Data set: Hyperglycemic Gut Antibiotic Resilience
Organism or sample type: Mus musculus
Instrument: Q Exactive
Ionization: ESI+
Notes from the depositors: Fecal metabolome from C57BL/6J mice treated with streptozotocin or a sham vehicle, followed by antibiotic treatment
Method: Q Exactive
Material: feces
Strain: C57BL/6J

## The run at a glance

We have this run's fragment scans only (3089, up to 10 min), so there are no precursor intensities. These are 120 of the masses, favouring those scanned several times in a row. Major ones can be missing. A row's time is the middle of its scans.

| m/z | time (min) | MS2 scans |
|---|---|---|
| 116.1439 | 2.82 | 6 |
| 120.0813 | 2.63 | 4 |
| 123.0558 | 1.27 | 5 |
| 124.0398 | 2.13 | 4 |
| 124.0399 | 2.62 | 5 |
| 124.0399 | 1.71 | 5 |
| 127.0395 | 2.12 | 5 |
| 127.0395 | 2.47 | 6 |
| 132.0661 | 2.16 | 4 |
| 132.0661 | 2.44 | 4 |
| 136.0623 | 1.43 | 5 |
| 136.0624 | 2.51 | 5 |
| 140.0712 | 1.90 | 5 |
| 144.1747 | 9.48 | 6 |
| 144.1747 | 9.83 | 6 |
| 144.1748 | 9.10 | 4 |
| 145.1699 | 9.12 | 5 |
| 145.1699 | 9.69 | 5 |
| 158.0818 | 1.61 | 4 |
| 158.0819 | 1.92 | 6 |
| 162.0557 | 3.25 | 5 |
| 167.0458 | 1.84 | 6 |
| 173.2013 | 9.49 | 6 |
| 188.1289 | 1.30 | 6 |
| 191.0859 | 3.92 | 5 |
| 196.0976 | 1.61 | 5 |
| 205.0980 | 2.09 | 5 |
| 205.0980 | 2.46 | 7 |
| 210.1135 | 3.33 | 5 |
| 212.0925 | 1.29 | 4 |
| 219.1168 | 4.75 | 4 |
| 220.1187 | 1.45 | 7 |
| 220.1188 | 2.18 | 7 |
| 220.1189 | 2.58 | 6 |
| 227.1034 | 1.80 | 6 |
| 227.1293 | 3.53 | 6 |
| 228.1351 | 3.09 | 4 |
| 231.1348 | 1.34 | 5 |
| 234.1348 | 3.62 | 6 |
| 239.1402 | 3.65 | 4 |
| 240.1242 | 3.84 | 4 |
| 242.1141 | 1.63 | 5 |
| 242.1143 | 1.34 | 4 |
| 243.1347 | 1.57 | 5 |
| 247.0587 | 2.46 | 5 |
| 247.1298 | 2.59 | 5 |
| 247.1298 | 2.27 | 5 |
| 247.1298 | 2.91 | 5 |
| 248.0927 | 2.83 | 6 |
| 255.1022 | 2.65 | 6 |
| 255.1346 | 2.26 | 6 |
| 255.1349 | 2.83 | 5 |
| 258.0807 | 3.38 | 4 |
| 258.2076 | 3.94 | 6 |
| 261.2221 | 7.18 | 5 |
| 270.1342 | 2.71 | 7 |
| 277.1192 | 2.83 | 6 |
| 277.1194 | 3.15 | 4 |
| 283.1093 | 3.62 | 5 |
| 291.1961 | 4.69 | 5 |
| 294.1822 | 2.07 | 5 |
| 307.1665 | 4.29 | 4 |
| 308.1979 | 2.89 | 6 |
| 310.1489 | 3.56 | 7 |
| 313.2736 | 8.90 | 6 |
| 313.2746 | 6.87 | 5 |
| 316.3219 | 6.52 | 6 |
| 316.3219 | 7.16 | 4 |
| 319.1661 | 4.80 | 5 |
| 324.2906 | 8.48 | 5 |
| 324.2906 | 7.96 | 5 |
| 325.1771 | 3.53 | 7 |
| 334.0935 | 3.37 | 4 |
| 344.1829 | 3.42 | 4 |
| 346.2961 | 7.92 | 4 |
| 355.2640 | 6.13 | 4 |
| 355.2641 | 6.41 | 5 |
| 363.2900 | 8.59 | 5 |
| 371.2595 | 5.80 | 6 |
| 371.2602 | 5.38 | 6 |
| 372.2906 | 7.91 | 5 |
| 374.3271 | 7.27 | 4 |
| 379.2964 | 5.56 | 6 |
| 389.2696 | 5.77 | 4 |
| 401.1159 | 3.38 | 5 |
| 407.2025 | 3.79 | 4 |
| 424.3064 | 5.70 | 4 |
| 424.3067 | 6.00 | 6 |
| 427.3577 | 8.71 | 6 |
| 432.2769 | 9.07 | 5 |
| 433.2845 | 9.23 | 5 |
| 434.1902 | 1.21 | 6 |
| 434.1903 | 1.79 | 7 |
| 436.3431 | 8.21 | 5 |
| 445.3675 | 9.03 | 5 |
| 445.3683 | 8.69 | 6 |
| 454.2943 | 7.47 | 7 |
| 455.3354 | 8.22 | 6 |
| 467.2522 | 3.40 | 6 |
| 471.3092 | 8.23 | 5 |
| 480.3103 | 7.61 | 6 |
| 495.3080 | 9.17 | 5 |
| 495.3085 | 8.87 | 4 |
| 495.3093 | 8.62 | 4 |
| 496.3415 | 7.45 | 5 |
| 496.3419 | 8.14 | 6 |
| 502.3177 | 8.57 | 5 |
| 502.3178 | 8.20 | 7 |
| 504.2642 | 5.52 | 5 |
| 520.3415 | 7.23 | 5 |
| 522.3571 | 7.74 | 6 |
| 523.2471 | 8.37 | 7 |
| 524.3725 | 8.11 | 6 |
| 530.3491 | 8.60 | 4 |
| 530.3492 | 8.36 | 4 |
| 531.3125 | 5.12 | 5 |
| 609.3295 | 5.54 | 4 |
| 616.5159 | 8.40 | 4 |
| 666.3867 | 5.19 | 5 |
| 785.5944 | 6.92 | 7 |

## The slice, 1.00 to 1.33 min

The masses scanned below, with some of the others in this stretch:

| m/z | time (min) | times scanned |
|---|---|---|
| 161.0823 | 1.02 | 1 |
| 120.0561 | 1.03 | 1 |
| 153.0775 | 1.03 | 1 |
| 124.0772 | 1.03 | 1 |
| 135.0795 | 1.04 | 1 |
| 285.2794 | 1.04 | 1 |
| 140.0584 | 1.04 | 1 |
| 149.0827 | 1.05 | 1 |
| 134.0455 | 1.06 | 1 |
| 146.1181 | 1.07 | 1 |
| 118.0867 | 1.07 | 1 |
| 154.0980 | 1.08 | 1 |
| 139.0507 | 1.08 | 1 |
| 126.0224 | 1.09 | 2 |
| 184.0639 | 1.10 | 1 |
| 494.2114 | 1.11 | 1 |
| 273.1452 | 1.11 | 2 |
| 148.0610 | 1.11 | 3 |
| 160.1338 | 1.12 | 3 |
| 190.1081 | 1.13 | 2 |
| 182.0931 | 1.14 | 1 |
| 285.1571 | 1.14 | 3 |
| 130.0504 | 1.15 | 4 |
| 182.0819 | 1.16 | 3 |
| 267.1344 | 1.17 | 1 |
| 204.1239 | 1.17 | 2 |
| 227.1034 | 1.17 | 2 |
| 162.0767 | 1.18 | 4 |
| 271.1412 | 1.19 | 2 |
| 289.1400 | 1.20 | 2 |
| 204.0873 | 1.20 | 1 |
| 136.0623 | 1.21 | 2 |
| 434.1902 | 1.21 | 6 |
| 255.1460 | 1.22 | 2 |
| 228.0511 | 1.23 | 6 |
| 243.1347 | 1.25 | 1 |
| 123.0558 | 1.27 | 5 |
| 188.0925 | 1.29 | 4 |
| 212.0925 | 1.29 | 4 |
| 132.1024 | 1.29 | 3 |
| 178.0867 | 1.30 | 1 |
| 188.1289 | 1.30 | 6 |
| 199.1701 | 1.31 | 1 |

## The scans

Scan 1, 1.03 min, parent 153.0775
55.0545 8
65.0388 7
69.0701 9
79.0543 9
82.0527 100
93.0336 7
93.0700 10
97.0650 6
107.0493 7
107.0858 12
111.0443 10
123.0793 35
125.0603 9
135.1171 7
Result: Likely formula C6H8N4O ([M+H]+, ion C6H9N4O+).
Annotated peaks:
55.0545 = C4H7+ (loss of C2H2N4O)

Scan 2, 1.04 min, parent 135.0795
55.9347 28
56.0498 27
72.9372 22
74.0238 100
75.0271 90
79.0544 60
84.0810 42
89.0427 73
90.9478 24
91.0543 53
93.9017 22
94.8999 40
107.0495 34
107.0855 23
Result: Neutral losses: CO to 107.0855. Fragments with one fitting formula: 107.0855 C8H11+, 107.0495 C7H7O+, 91.0543 C7H7+, 79.0544 C6H7+. Commonly read as 91.0543 (benzyl or tropylium), though other structures fit.

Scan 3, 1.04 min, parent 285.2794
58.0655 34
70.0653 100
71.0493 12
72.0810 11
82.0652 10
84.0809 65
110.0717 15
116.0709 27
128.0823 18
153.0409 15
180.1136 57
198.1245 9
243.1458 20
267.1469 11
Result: Fragments with one fitting formula: 84.0809 C5H10N+, 82.0652 C5H8N+, 72.0810 C4H10N+, 71.0493 C4H7O+, 70.0653 C4H8N+, 58.0655 C3H8N+. Commonly read as 84.0809 (lysine or pipecolate immonium), 70.0653 (proline immonium), though other structures fit.

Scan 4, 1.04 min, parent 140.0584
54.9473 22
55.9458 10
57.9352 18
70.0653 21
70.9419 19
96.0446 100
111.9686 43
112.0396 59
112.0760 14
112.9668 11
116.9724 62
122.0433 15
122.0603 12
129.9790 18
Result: Fragments with one fitting formula: 112.0396 C5H6NO2+, 70.0653 C4H8N+. Commonly read as 70.0653 (proline immonium), though other structures fit.

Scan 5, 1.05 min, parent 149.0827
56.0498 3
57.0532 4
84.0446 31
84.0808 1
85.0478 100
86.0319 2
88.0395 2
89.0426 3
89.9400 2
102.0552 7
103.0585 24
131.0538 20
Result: Fragments with one fitting formula: 84.0446 C4H6NO+. Commonly read as 84.0446 (glutamate or glutamine fragment), though other structures fit.

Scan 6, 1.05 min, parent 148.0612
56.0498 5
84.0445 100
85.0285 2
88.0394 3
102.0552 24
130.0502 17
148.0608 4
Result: Neutral formula C5H9NO4 ([M+H]+); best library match glutamic acid, SMILES NC(CCC(=O)O)C(=O)O.
Annotated peaks:
56.0498 = C3H6N+ (loss of C2H4O4)
84.0445 = C4H6NO+ (loss of CH2O2 + H2O)
85.0285 = C4H5O2+ (loss of CH5NO2)
102.0552 = C4H8NO2+ (loss of CH2O2)
130.0502 = C5H8NO3+ (loss of H2O)
148.0608 = C5H10NO4+ (precursor)

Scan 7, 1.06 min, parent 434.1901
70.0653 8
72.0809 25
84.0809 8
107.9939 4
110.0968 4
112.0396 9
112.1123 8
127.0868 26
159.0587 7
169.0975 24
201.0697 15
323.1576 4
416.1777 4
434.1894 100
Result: Likely formula C17H31N5O4S2 ([M+H]+, ion C17H32N5O4S2+). Class: Carboxylic acids and derivatives.
Annotated peaks:
70.0653 = C4H8N+
72.0809 = C4H10N+
84.0809 = C5H10N+
107.9939 = C2H6NS2+
110.0968 = C7H12N+
112.0396 = C5H6NO2+
112.1123 = C7H14N+
127.0868 = C6H11N2O+
159.0587 = C6H11N2OS+
169.0975 = C8H13N2O2+
323.1576 = C12H27N4O2S2+
416.1777 = C17H30N5O3S2+ (loss of H2O)
434.1894 = C17H32N5O4S2+ (precursor)

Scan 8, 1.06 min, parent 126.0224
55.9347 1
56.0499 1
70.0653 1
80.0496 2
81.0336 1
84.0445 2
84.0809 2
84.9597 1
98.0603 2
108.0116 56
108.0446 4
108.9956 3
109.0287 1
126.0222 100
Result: Best structure, with high confidence: Taurine, NCCS(=O)(=O)O (C2H7NO3S, [M+H]+).
Annotated peaks:
108.0116 = C2H6NO2S+ (loss of H2O)
108.9956 = C2H5O3S+ (loss of NH3)
126.0222 = C2H8NO3S+ (precursor)
Structure candidates for C2H7NO3S [M+H]+, most likely first:
Taurine, NCCS(=O)(=O)O 0.98
none of these 0.02

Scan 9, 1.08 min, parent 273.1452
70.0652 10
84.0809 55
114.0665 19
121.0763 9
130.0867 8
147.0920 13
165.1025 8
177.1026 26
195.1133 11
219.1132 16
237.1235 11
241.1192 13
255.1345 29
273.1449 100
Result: Likely formula C12H20N2O5 ([M+H]+, ion C12H21N2O5+). Class: Diazines.
Annotated peaks:
70.0652 = C4H8N+
84.0809 = C5H10N+
121.0763 = C7H9N2+
130.0867 = C6H12NO2+
147.0920 = C9H11N2+
165.1025 = C9H13N2O+
177.1026 = C10H13N2O+
195.1133 = C10H15N2O2+ (loss of C2H6O3)
219.1132 = C12H15N2O2+ (loss of 3 H2O)
237.1235 = C12H17N2O3+ (loss of 2 H2O)
241.1192 = C11H17N2O4+ (loss of CH4O)
255.1345 = C12H19N2O4+ (loss of H2O)
273.1449 = C12H21N2O5+ (precursor)
Structure candidates for C12H20N2O5 [M+H]+, most likely first:
4-[5-(3,4-dihydroxybutyl)pyrazin-2-yl]butane-1,2,3-triol, OCC(O)CCc1cnc(CC(O)C(O)CO)cn1 0.26
none of these 0.74

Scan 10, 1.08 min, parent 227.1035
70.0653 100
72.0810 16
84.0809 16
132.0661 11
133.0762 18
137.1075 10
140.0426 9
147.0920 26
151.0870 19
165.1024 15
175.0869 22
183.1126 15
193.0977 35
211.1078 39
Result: Ion formula C10H15N2O4+; adduct and structure open. Class: Carboxylic acids and derivatives.
Annotated peaks:
70.0653 = C4H8N+
72.0810 = C4H10N+
84.0809 = C5H10N+
132.0661 = C5H10NO3+ (loss of C5H5NO)
133.0762 = C8H9N2+ (loss of C2H6O4)
137.1075 = C8H13N2+ (loss of C2H2O4)
147.0920 = C9H11N2+ (loss of CH4O4)
151.0870 = C8H11N2O+ (loss of C2H4O3)
165.1024 = C9H13N2O+ (loss of CH2O3)
183.1126 = C9H15N2O2+ (loss of CO2)

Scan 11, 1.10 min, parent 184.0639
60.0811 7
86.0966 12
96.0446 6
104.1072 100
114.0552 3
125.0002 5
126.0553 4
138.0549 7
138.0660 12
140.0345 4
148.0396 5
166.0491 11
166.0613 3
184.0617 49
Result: Best ion formula, uncertain: C5H14NO4S+. This spectrum alone may not be enough to confirm it.
Annotated peaks:
60.0811 = C3H10N+
86.0966 = C5H12N+ (loss of H2O4S)
96.0446 = C5H6NO+
104.1072 = C5H14NO+ (loss of SO3)
Structure candidates for C5H13NO4S [M+H]+, most likely first:
choline sulfate, C[N+](C)(C)CCOS(=O)(=O)[O-] 0.52
none of these 0.48

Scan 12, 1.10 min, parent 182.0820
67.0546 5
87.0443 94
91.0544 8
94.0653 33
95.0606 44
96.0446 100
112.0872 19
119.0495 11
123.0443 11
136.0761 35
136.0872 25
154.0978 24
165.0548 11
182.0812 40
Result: Ion formula C9H12NO3+; adduct and structure open.
Annotated peaks:
67.0546 = C5H7+
87.0443 = C4H7O2+ (loss of C5H5NO)
91.0544 = C7H7+ (loss of C2H5NO3)
94.0653 = C6H8N+ (loss of C3H4O3)
96.0446 = C5H6NO+ (loss of C4H6O2)
119.0495 = C8H7O+ (loss of CH5NO2)
123.0443 = C7H7O2+ (loss of C2H5NO)
136.0761 = C8H10NO+ (loss of CH2O2)
165.0548 = C9H9O3+ (loss of NH3)
182.0812 = C9H12NO3+ (precursor)
Structure candidates for C9H11NO3 [M+H]+, most likely first:
4-(4-oxo-1-pyridinyl)butanoic acid, O=C(O)CCCn1ccc(=O)cc1 0.06
4-(2-oxo-1-pyridinyl)butanoic acid, O=C(O)CCCn1ccccc1=O 0.04
O=C([O-])CCC[n+]1cccc(O)c1 (in silico) 0.04
none of these 0.86

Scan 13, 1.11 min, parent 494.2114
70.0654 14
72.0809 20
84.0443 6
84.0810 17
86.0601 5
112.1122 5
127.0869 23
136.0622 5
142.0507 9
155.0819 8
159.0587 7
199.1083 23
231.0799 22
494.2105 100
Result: Fragments with one fitting formula: 155.0819 C7H11N2O2+, 142.0507 C6H8NO3+, 127.0869 C6H11N2O+, 112.1122 C7H14N+, 86.0601 C4H8NO+, 84.0810 C5H10N+, 84.0443 C4H6NO+, 72.0809 C4H10N+, 70.0654 C4H8N+. Commonly read as 84.0810 (lysine or pipecolate immonium), 84.0443 (glutamate or glutamine fragment), 70.0654 (proline immonium), though other structures fit. Candidate ion formulas, none certain: C27H32N3O4S+ 0.17.

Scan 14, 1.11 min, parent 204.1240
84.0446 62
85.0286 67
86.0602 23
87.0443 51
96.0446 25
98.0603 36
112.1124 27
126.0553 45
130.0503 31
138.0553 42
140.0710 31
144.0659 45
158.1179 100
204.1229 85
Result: Ion formula C9H18NO4+; adduct and structure open. Class: Carboxylic acids and derivatives.
Annotated peaks:
84.0446 = C4H6NO+
85.0286 = C4H5O2+
86.0602 = C4H8NO+
87.0443 = C4H7O2+
96.0446 = C5H6NO+
98.0603 = C5H8NO+
112.1124 = C7H14N+ (loss of C2H4O4)
126.0553 = C6H8NO2+
130.0503 = C5H8NO3+ (loss of C4H10O)
138.0553 = C7H8NO2+
140.0710 = C7H10NO2+
144.0659 = C6H10NO3+ (loss of C3H8O)
158.1179 = C8H16NO2+ (loss of CH2O2)
204.1229 = C9H18NO4+ (precursor)

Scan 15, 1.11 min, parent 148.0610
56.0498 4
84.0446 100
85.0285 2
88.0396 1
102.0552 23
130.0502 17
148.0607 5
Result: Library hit: glutamic acid; C5H9NO4; [M+H]+; C(=O)(O)CCC(N)C(=O)O. Belongs to Organic acids and derivatives / Carboxylic acids and derivatives.
Annotated peaks:
56.0498 = C3H6N+ (loss of C2H4O4)
84.0446 = C4H6NO+ (loss of CH2O2 + H2O)
85.0285 = C4H5O2+ (loss of CH5NO2)
102.0552 = C4H8NO2+ (loss of CH2O2)
130.0502 = C5H8NO3+ (loss of H2O)
148.0607 = C5H10NO4+ (precursor)

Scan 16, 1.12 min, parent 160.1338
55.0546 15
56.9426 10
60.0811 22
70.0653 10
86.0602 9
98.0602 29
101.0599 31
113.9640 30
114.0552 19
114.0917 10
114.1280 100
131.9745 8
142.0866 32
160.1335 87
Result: Ion formula C8H18NO2+; adduct and structure open. Class: Carboxylic acids and derivatives.
Annotated peaks:
55.0546 = C4H7+
60.0811 = C3H10N+
70.0653 = C4H8N+ (loss of C4H10O2)
86.0602 = C4H8NO+ (loss of C4H10O)
98.0602 = C5H8NO+
101.0599 = C5H9O2+ (loss of C3H9N)
114.0917 = C6H12NO+ (loss of C2H6O)
114.1280 = C7H16N+ (loss of CH2O2)
160.1335 = C8H18NO2+ (precursor)

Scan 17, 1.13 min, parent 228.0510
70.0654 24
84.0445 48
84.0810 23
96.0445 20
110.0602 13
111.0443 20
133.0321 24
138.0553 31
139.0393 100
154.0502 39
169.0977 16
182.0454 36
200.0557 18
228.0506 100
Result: Best ion formula, uncertain: C9H10NO6+.
Annotated peaks:
84.0445 = C4H6NO+
96.0445 = C5H6NO+
110.0602 = C6H8NO+
111.0443 = C6H7O2+
138.0553 = C7H8NO2+ (loss of C2H2O4)
139.0393 = C7H7O3+ (loss of C2H3NO3)
154.0502 = C7H8NO3+ (loss of C2H2O3)
182.0454 = C8H8NO4+ (loss of CH2O2)
200.0557 = C8H10NO5+ (loss of CO)
228.0506 = C9H10NO6+ (precursor)

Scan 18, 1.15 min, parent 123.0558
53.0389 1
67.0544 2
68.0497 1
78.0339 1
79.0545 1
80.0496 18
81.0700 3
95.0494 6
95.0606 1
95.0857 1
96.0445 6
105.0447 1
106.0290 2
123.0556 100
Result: C6H6N2O, [M+H]+: Nicotinamide or an isomer (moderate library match). n1cccc(C(N)=O)c1 The spectrum does not separate it from Isonicotinamide (NC(=O)c1ccncc1).
Annotated peaks:
53.0389 = C4H5+ (loss of C2H2N2O)
68.0497 = C4H6N+ (loss of C2HNO)
78.0339 = C5H4N+ (loss of CH3NO)
80.0496 = C5H6N+ (loss of HNCO)
95.0606 = C5H7N2+ (loss of CO)
96.0445 = C5H6NO+ (loss of HCN)
105.0447 = C6H5N2+ (loss of H2O)
106.0290 = C6H4NO+ (loss of NH3)
123.0556 = C6H7N2O+ (precursor)

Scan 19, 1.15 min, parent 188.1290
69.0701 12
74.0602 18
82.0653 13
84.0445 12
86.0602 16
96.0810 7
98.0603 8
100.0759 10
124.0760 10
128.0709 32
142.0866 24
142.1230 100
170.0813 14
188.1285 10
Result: Likely formula C9H17NO3 ([M+H]+, ion C9H18NO3+). Class: Carboxylic acids and derivatives.
Annotated peaks:
69.0701 = C5H9+
74.0602 = C3H8NO+
82.0653 = C5H8N+
84.0445 = C4H6NO+
86.0602 = C4H8NO+
96.0810 = C6H10N+ (loss of C3H8O3)
98.0603 = C5H8NO+ (loss of C4H10O2)
100.0759 = C5H10NO+ (loss of C4H8O2)
124.0760 = C7H10NO+
128.0709 = C6H10NO2+ (loss of C3H8O)
142.0866 = C7H12NO2+ (loss of C2H6O)
142.1230 = C8H16NO+ (loss of CH2O2)
188.1285 = C9H18NO3+ (precursor)
Structure candidates for C9H17NO3 [M+H]+, most likely first:
4-methyl-2-(2-oxopropylamino)pentanoic acid, CC(=O)CNC(CC(C)C)C(=O)O 0.20
3-methyl-2-(2-oxopropylamino)pentanoic acid, CCC(C)C(NCC(C)=O)C(=O)O 0.05
none of these 0.75

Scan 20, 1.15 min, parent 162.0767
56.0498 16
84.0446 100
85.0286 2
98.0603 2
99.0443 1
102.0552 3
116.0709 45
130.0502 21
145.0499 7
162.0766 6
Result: [M+H]+, C6H11NO4, COC(=O)CCC(N)C(=O)O, Glutamic acid gamma methyl ester [level 2].
Annotated peaks:
56.0498 = C3H6N+
84.0446 = C4H6NO+ (loss of C2H6O3)
85.0286 = C4H5O2+ (loss of C2H7NO2)
98.0603 = C5H8NO+ (loss of CH2O2 + H2O)
99.0443 = C5H7O2+ (loss of CH5NO2)
102.0552 = C4H8NO2+ (piece *CCC(N)C(=O)O)
116.0709 = C5H10NO2+ (loss of CH2O2)
130.0502 = C5H8NO3+ (loss of CH4O)
145.0499 = C6H9O4+ (loss of NH3)
162.0766 = C6H12NO4+ (precursor)

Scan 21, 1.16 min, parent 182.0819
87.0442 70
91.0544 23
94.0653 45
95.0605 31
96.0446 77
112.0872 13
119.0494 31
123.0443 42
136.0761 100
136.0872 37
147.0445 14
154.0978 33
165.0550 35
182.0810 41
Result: Likely formula C9H11NO3 ([M+H]+, ion C9H12NO3+).
Annotated peaks:
87.0442 = C4H7O2+ (loss of C5H5NO)
91.0544 = C7H7+ (loss of C2H5NO3)
94.0653 = C6H8N+ (loss of C3H4O3)
96.0446 = C5H6NO+ (loss of C4H6O2)
119.0494 = C8H7O+ (loss of CH5NO2)
123.0443 = C7H7O2+ (loss of C2H5NO)
136.0761 = C8H10NO+ (loss of CH2O2)
147.0445 = C9H7O2+ (loss of H2O + NH3)
165.0550 = C9H9O3+ (loss of NH3)
182.0810 = C9H12NO3+ (precursor)
Structure candidates for C9H11NO3 [M+H]+, most likely first:
Tyrosine, NC(Cc1ccc(O)cc1)C(=O)O 0.28
none of these 0.72

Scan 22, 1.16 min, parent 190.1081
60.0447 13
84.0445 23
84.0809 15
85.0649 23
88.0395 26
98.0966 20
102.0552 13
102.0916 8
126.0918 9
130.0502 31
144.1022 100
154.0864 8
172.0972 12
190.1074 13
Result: Ion formula C8H16NO4+; adduct and structure open.
Annotated peaks:
60.0447 = C2H6NO+
84.0445 = C4H6NO+
84.0809 = C5H10N+
85.0649 = C5H9O+
88.0395 = C3H6NO2+
98.0966 = C6H12N+ (loss of C2H4O4)
102.0552 = C4H8NO2+ (loss of C4H8O2)
102.0916 = C5H12NO+ (loss of C3H4O3)
126.0918 = C7H12NO+ (loss of CH2O2 + H2O)
130.0502 = C5H8NO3+ (loss of C3H8O)
144.1022 = C7H14NO2+ (loss of CH2O2)
154.0864 = C8H12NO2+ (loss of 2 H2O)
172.0972 = C8H14NO3+ (loss of H2O)
190.1074 = C8H16NO4+ (precursor)

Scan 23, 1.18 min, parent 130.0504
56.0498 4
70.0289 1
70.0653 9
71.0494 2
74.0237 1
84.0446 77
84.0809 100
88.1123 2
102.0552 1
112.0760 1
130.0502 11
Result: Comes out with scan 6, and the two masses fit one molecule, C5H9NO4, as [M+H]+ there and [M+H-H2O]+ here. So this ion is probably C5H8NO3+.

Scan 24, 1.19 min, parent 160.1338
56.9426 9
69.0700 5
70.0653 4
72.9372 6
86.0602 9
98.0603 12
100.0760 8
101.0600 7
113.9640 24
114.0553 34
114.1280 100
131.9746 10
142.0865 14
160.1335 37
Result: Ion formula C8H18NO2+; adduct and structure open. Class: Carboxylic acids and derivatives.
Annotated peaks:
69.0700 = C5H9+ (loss of C3H9NO2)
70.0653 = C4H8N+ (loss of C4H10O2)
86.0602 = C4H8NO+ (loss of C4H10O)
98.0603 = C5H8NO+
100.0760 = C5H10NO+ (loss of C3H8O)
101.0600 = C5H9O2+ (loss of C3H9N)
114.1280 = C7H16N+ (loss of CH2O2)
160.1335 = C8H18NO2+ (precursor)

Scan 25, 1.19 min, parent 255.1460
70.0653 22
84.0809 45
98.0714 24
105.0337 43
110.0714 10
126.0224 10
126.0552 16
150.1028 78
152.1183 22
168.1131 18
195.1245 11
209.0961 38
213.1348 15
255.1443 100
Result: Likely formula C11H18N4O3 ([M+H]+, ion C11H19N4O3+). Class: Carboxylic acids and derivatives.
Annotated peaks:
70.0653 = C4H8N+
84.0809 = C5H10N+
98.0714 = C4H8N3+
105.0337 = C7H5O+
110.0714 = C5H8N3+
126.0552 = C6H8NO2+
150.1028 = C8H12N3+
152.1183 = C8H14N3+
168.1131 = C8H14N3O+ (loss of C3H5NO2)
195.1245 = C9H15N4O+ (loss of C2H4O2)
213.1348 = C9H17N4O2+ (loss of C2H2O)
255.1443 = C11H19N4O3+ (precursor)
Structure candidates for C11H18N4O3 [M+H]+, most likely first:
CC(=O)NC(CCCNc1ncc(C)[nH]1)C(=O)O (in silico) 0.06
CC(=O)NC(CCCNc1nccn1C)C(=O)O (in silico) 0.05
none of these 0.89

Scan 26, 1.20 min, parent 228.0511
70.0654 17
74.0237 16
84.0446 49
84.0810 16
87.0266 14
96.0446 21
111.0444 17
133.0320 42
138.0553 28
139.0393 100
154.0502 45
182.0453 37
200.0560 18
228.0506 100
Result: Best ion formula, uncertain: C9H10NO6+.
Annotated peaks:
74.0237 = C2H4NO2+
84.0446 = C4H6NO+
96.0446 = C5H6NO+
111.0444 = C6H7O2+
138.0553 = C7H8NO2+ (loss of C2H2O4)
139.0393 = C7H7O3+ (loss of C2H3NO3)
154.0502 = C7H8NO3+ (loss of C2H2O3)
182.0453 = C8H8NO4+ (loss of CH2O2)
200.0560 = C8H10NO5+ (loss of CO)
228.0506 = C9H10NO6+ (precursor)

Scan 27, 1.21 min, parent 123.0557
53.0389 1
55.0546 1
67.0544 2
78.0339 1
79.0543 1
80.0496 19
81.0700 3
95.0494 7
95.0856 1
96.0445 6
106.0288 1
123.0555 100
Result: Formula C6H6N2O, ion [M+H]+. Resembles Nicotinamide (NC(=O)c1cccnc1) but not peak for peak; possibly an isomer. Alternative with the same formula: Isonicotinamide (NC(=O)c1ccncc1). Belongs to Pyridines and derivatives.
Annotated peaks:
53.0389 = C4H5+ (loss of C2H2N2O)
78.0339 = C5H4N+ (loss of CH3NO)
80.0496 = C5H6N+ (loss of HNCO)
96.0445 = C5H6NO+ (loss of HCN)
106.0288 = C6H4NO+ (loss of NH3)
123.0555 = C6H7N2O+ (precursor)

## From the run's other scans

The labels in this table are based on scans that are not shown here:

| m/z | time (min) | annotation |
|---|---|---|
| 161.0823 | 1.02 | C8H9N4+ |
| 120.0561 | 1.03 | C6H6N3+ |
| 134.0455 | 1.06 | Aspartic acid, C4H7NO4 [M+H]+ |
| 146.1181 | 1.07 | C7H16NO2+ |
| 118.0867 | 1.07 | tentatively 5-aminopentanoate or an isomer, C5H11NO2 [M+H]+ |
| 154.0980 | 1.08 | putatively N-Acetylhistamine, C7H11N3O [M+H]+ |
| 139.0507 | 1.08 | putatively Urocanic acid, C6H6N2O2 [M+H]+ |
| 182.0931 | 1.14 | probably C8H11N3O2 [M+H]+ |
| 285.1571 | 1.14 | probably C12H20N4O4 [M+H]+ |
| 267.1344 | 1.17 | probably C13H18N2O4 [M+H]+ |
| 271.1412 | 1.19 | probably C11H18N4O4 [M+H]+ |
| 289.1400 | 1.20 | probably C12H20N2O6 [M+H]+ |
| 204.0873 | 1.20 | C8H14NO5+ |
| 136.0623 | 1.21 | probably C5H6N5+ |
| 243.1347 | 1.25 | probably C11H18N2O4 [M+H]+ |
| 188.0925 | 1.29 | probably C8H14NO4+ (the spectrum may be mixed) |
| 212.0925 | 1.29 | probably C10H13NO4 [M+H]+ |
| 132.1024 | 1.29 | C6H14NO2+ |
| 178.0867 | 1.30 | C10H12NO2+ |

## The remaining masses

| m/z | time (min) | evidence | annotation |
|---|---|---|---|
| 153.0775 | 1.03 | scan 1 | probably C6H8N4O [M+H]+ |
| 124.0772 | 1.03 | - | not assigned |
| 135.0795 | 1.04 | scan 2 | not assigned |
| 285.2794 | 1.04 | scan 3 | not assigned |
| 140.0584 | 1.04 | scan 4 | not assigned |
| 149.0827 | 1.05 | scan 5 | not assigned |
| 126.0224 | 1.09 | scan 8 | Taurine, C2H7NO3S [M+H]+ |
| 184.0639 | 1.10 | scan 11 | tentatively C5H14NO4S+ |
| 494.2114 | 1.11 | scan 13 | not assigned |
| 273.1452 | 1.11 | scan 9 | probably C12H20N2O5 [M+H]+ |
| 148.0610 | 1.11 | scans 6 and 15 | putatively glutamic acid, C5H9NO4 [M+H]+ |
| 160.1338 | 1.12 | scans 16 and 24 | C8H18NO2+ |
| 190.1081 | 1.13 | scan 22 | C8H16NO4+ |
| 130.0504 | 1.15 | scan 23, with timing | probably [M+H-H2O]+ of the molecule that gives 148.0610 (putatively glutamic acid) |
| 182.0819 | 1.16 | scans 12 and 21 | probably C9H11NO3 [M+H]+ |
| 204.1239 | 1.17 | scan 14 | C9H18NO4+ |
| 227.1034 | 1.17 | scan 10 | C10H15N2O4+ |
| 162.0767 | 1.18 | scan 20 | putatively Glutamic acid gamma methyl ester, C6H11NO4 [M+H]+ |
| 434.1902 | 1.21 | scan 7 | probably C17H31N5O4S2 [M+H]+ |
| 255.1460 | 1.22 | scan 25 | probably C11H18N4O3 [M+H]+ |
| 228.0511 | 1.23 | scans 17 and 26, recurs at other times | tentatively C9H10NO6+ (perhaps background, or a peak's tail) |
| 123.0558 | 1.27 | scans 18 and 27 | tentatively Nicotinamide or an isomer, C6H6N2O [M+H]+ |
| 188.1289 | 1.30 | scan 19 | probably C9H17NO3 [M+H]+ |
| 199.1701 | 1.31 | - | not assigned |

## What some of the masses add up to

- At 1.11 min, 2 masses probably come from one molecule, putatively glutamic acid (C5H9NO4): 148.0610 [M+H]+ and 130.0504 [M+H-H2O]+.